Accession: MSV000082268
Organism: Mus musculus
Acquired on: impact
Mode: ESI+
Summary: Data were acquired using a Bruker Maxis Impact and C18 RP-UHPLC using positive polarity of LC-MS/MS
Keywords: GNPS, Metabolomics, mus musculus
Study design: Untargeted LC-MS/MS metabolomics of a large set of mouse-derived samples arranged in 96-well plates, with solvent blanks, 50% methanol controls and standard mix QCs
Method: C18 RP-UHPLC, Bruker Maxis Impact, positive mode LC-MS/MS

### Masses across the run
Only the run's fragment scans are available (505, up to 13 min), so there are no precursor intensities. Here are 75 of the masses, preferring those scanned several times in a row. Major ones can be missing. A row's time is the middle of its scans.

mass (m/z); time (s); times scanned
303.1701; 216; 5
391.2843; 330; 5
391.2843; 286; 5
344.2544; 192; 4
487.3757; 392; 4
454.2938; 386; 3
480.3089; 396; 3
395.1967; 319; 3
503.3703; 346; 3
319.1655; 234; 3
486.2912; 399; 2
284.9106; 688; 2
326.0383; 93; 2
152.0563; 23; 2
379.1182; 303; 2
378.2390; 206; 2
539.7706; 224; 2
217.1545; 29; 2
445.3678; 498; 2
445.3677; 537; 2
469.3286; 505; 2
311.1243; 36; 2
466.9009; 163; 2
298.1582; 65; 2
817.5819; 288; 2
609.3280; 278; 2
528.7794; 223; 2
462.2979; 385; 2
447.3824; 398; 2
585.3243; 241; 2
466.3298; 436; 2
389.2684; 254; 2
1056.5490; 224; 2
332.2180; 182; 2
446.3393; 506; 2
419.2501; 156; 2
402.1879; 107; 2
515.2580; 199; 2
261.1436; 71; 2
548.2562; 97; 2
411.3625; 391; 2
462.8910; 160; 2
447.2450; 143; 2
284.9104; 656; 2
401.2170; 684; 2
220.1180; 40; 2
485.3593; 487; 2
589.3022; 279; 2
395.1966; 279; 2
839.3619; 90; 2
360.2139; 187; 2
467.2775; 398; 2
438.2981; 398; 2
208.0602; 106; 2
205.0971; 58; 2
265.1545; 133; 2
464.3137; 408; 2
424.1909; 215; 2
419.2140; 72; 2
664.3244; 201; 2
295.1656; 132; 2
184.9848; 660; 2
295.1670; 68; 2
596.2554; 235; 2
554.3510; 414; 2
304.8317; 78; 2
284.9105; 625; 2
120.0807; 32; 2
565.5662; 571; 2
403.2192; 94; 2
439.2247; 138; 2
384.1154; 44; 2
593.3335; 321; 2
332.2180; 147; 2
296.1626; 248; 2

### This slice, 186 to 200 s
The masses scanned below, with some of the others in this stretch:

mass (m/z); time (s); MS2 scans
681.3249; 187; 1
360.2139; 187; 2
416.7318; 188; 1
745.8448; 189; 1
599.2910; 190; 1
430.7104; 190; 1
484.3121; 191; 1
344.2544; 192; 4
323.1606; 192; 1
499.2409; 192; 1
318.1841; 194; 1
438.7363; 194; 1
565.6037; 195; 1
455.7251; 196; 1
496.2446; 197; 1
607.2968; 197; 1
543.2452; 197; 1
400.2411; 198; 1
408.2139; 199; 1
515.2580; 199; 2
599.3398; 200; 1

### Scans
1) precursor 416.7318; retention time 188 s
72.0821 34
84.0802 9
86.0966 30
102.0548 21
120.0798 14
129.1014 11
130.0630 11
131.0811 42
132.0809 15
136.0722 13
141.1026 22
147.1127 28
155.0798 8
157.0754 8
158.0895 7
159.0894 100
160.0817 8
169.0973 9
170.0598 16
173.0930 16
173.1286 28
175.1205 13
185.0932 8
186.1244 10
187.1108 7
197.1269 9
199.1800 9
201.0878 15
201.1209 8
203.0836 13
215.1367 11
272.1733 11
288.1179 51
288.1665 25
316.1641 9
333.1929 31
Low-mass fragments fit 173.1286 C8H17N2O2+, 169.0973 C8H13N2O2+, 157.0754 C10H9N2+, 147.1127 C6H15N2O2+, 141.1026 C7H13N2O+, 132.0809 C9H10N+, 131.0811 C5H11N2O2+, 102.0548 C4H8NO2+, 86.0966 C5H12N+, 84.0802 C5H10N+.

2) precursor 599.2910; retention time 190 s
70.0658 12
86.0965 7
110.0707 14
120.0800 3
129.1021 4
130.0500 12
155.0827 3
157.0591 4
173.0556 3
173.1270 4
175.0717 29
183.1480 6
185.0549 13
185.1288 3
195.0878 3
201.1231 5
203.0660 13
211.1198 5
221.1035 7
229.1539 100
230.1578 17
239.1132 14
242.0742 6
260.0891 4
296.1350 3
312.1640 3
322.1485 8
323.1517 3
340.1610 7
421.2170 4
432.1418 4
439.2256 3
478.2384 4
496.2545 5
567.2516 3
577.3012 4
Low-mass fragments fit 130.0500 C5H8NO3+, 110.0707 C5H8N3+, 86.0965 C5H12N+.

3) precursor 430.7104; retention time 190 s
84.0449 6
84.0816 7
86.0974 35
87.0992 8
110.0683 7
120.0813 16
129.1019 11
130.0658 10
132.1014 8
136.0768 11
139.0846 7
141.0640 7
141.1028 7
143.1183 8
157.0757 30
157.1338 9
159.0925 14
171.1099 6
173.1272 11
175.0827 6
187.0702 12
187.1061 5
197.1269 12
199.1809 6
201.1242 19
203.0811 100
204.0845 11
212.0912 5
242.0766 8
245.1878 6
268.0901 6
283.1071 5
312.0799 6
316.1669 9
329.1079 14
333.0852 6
Low-mass fragments fit 157.1338 C8H17N2O+, 157.0757 C10H9N2+, 143.1183 C7H15N2O+, 129.1019 C6H13N2O+, 120.0813 C8H10N+, 84.0449 C4H6NO+.

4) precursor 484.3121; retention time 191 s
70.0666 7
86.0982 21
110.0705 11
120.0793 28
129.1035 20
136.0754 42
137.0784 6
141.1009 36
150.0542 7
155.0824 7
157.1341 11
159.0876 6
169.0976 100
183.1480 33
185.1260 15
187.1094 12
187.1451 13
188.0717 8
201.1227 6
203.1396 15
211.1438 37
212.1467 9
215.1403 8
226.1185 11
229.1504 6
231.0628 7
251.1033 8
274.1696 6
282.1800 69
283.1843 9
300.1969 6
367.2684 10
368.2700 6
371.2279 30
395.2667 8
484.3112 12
C23H42N5O6+; most likely C23H41N5O6 as [M+H]+. No structure assigned. (p = 0.96). Class: Polypeptides.
Annotated peaks: 484.3112 = C23H42N5O6+ precursor | 371.2279 = C17H31N4O5+ | 282.1800 = C14H24N3O3+ | 251.1033 = C12H15N2O4+ | 226.1185 = C10H16N3O3+ | 211.1438 = C11H19N2O2+ | 203.1396 = C9H19N2O3+ | 201.1227 = C9H17N2O3+ | 187.1094 = C11H13N3+• | 169.0976 = C8H13N2O2+ | 159.0876 = C5H11N4O2+ | 157.1341 = C8H17N2O+ | 150.0542 = C8H8NO2+ | 136.0754 = C8H10NO+ | 110.0705 = C5H8N3+

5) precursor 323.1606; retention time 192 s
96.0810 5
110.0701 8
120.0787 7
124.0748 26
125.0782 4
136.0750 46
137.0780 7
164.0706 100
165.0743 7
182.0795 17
Best ion formula, uncertain: C16H23N2O5+. (p = 0.51).
Annotated peaks: 164.0706 = C9H10NO2+ | 136.0750 = C8H10NO+ | 124.0748 = C7H10NO+ | 96.0810 = C6H10N+

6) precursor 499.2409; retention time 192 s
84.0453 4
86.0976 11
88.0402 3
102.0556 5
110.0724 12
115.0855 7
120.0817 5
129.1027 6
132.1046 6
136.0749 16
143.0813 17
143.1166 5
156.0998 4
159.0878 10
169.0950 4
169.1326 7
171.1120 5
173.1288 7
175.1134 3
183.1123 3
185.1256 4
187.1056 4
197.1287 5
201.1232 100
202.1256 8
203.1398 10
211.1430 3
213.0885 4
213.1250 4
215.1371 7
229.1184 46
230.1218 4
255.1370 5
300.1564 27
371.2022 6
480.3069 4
Low-mass fragments fit 143.0813 C6H11N2O2+, 129.1027 C6H13N2O+.

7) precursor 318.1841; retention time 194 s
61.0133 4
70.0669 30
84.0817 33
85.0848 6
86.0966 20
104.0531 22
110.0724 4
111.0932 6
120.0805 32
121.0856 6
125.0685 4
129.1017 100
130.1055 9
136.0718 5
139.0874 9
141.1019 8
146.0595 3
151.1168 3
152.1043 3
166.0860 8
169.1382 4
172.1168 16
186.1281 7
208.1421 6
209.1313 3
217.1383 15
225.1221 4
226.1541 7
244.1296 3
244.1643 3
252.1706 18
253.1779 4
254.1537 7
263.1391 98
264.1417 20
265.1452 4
Low-mass fragments fit 141.1019 C7H13N2O+, 120.0805 C8H10N+, 86.0966 C5H12N+.

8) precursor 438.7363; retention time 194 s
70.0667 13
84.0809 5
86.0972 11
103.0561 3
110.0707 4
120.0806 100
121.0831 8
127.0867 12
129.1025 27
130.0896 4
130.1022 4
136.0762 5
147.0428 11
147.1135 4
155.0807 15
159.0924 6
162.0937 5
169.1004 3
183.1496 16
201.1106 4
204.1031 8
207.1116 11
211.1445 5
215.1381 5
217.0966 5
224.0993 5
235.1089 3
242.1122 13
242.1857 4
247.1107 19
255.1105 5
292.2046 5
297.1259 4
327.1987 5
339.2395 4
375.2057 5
Low-mass fragments fit 136.0762 C8H10NO+, 129.1025 C6H13N2O+, 127.0867 C6H11N2O+, 120.0806 C8H10N+, 84.0809 C5H10N+.

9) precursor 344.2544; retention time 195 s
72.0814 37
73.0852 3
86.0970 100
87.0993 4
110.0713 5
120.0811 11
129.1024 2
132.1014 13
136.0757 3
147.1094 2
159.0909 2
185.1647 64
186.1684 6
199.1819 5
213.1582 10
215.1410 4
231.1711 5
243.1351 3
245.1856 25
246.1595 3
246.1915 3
C17H34N3O4+; most likely C17H33N3O4 as [M+H]+. No structure assigned. (p = 0.98). Class: Polypeptides.
Chance of each structure for C17H33N3O4 [M+H]+: Val-Ile-Ile, CCC(C)C(NC(=O)C(NC(=O)C(N)C(C)C)C(C)CC)C(=O)O 0.06 | Val-Ile-Leu, CCC(C)C(NC(=O)C(N)C(C)C)C(=O)NC(CC(C)C)C(=O)O 0.04 | Val-Leu-Ile, CCC(C)C(NC(=O)C(CC(C)C)NC(=O)C(N)C(C)C)C(=O)O 0.03 | other 0.87
Annotated peaks: 245.1856 = C12H25N2O3+ | 231.1711 = C11H23N2O3+ | 185.1647 = C10H21N2O+ | 132.1014 = C6H14NO2+ | 120.0811 = C8H10N+ | 110.0713 = C5H8N3+ | 86.0970 = C5H12N+ | 72.0814 = C4H10N+

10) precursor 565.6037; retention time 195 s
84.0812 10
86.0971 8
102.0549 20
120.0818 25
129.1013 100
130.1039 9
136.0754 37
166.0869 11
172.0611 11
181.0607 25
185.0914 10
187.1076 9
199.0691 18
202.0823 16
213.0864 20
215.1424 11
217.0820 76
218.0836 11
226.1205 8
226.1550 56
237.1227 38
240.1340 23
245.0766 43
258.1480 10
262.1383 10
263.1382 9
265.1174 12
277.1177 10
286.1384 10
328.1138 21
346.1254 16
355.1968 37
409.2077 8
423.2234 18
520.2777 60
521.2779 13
Low-mass fragments fit 136.0754 C8H10NO+, 102.0549 C4H8NO2+, 84.0812 C5H10N+.

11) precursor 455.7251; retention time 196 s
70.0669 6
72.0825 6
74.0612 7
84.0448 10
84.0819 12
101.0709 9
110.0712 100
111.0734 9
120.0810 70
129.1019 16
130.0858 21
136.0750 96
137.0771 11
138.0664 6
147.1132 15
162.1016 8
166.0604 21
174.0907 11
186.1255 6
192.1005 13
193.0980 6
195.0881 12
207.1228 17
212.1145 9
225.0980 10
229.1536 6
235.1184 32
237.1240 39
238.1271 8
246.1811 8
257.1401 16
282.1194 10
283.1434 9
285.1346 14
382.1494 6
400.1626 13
Low-mass fragments fit 166.0604 C7H8N3O2+, 147.1132 C6H15N2O2+, 129.1019 C6H13N2O+, 120.0810 C8H10N+, 110.0712 C5H8N3+, 101.0709 C4H9N2O+, 84.0448 C4H6NO+.

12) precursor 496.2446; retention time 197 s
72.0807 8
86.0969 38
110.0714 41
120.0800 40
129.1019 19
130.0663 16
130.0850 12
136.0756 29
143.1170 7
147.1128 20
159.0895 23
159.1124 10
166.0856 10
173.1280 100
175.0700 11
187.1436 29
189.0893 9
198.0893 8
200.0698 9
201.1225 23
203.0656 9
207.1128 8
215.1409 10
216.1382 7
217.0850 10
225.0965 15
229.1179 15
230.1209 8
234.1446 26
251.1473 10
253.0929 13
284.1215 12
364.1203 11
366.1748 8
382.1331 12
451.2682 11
Low-mass fragments fit 159.1124 C7H15N2O2+, 147.1128 C6H15N2O2+, 136.0756 C8H10NO+, 129.1019 C6H13N2O+, 110.0714 C5H8N3+, 86.0969 C5H12N+, 72.0807 C4H10N+.

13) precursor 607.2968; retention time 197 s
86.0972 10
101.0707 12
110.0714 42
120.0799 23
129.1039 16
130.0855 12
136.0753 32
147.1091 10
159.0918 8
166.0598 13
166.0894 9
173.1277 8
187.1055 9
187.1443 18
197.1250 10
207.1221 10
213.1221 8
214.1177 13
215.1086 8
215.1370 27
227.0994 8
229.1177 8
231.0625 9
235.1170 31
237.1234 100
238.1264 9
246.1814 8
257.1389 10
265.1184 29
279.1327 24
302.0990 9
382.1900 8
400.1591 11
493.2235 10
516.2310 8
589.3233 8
Low-mass fragments fit 159.0918 C10H11N2+, 136.0753 C8H10NO+, 110.0714 C5H8N3+, 101.0707 C4H9N2O+.

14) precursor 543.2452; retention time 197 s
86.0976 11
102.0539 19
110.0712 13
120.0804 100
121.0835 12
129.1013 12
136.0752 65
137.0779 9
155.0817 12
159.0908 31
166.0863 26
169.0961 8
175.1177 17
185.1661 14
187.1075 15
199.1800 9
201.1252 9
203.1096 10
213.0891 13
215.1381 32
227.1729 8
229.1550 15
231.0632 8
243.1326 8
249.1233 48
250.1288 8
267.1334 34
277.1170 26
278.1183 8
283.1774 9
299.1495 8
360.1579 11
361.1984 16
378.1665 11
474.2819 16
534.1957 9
C27H35N4O8+; most likely C27H34N4O8 as [M+H]+. No structure assigned. (p = 0.89).
Chance of each structure for C27H34N4O8 [M+H]+: CC(O)C(NC(=O)C(CCC(=O)O)NC(=O)C(N)Cc1ccccc1)C(=O)NC(Cc1ccccc1)C(=O)O (in silico) 0.16 | other 0.84
Annotated peaks: 378.1665 = C18H24N3O6+ | 361.1984 = C19H27N3O4+• | 277.1170 = C14H17N2O4+ | 267.1334 = C13H19N2O4+ | 249.1233 = C13H17N2O3+ | 229.1550 = C11H21N2O3+ | 215.1381 = C10H19N2O3+ | 213.0891 = C12H11N3O+• | 199.1800 = C11H23N2O+ | 187.1075 = C8H15N2O3+ | 169.0961 = C8H13N2O2+ | 166.0863 = C9H12NO2+ | 159.0908 = C10H11N2+ | 155.0817 = C7H11N2O2+ | 136.0752 = C8H10NO+ | 129.1013 = C6H13N2O+ | 120.0804 = C8H10N+ | 110.0712 = C5H8N3+

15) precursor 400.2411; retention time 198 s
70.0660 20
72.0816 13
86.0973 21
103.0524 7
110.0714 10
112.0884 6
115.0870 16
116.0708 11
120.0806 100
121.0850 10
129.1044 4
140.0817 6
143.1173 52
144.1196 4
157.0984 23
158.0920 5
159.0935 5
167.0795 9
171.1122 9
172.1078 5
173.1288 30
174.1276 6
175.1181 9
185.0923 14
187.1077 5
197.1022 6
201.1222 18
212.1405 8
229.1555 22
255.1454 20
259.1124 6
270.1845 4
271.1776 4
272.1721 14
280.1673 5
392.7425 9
Low-mass fragments fit 174.1276 C12H16N+, 158.0920 C6H12N3O2+, 140.0817 C6H10N3O+, 120.0806 C8H10N+, 116.0708 C5H10NO2+, 115.0870 C5H11N2O+, 110.0714 C5H8N3+.

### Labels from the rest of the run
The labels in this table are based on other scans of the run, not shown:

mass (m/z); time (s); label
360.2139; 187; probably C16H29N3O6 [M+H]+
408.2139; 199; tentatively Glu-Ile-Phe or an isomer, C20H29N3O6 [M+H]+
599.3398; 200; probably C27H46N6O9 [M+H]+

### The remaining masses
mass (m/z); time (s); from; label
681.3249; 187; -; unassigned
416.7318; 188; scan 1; unassigned
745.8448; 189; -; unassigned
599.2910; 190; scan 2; unassigned
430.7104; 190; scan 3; unassigned
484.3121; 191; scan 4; probably C23H41N5O6 [M+H]+
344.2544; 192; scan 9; probably C17H33N3O4 [M+H]+
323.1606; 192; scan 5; tentatively C16H23N2O5+
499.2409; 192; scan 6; unassigned
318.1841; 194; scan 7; unassigned
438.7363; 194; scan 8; unassigned
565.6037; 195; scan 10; unassigned
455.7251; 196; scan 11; unassigned
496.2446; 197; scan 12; unassigned
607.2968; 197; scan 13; unassigned
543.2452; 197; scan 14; probably C27H34N4O8 [M+H]+
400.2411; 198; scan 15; unassigned
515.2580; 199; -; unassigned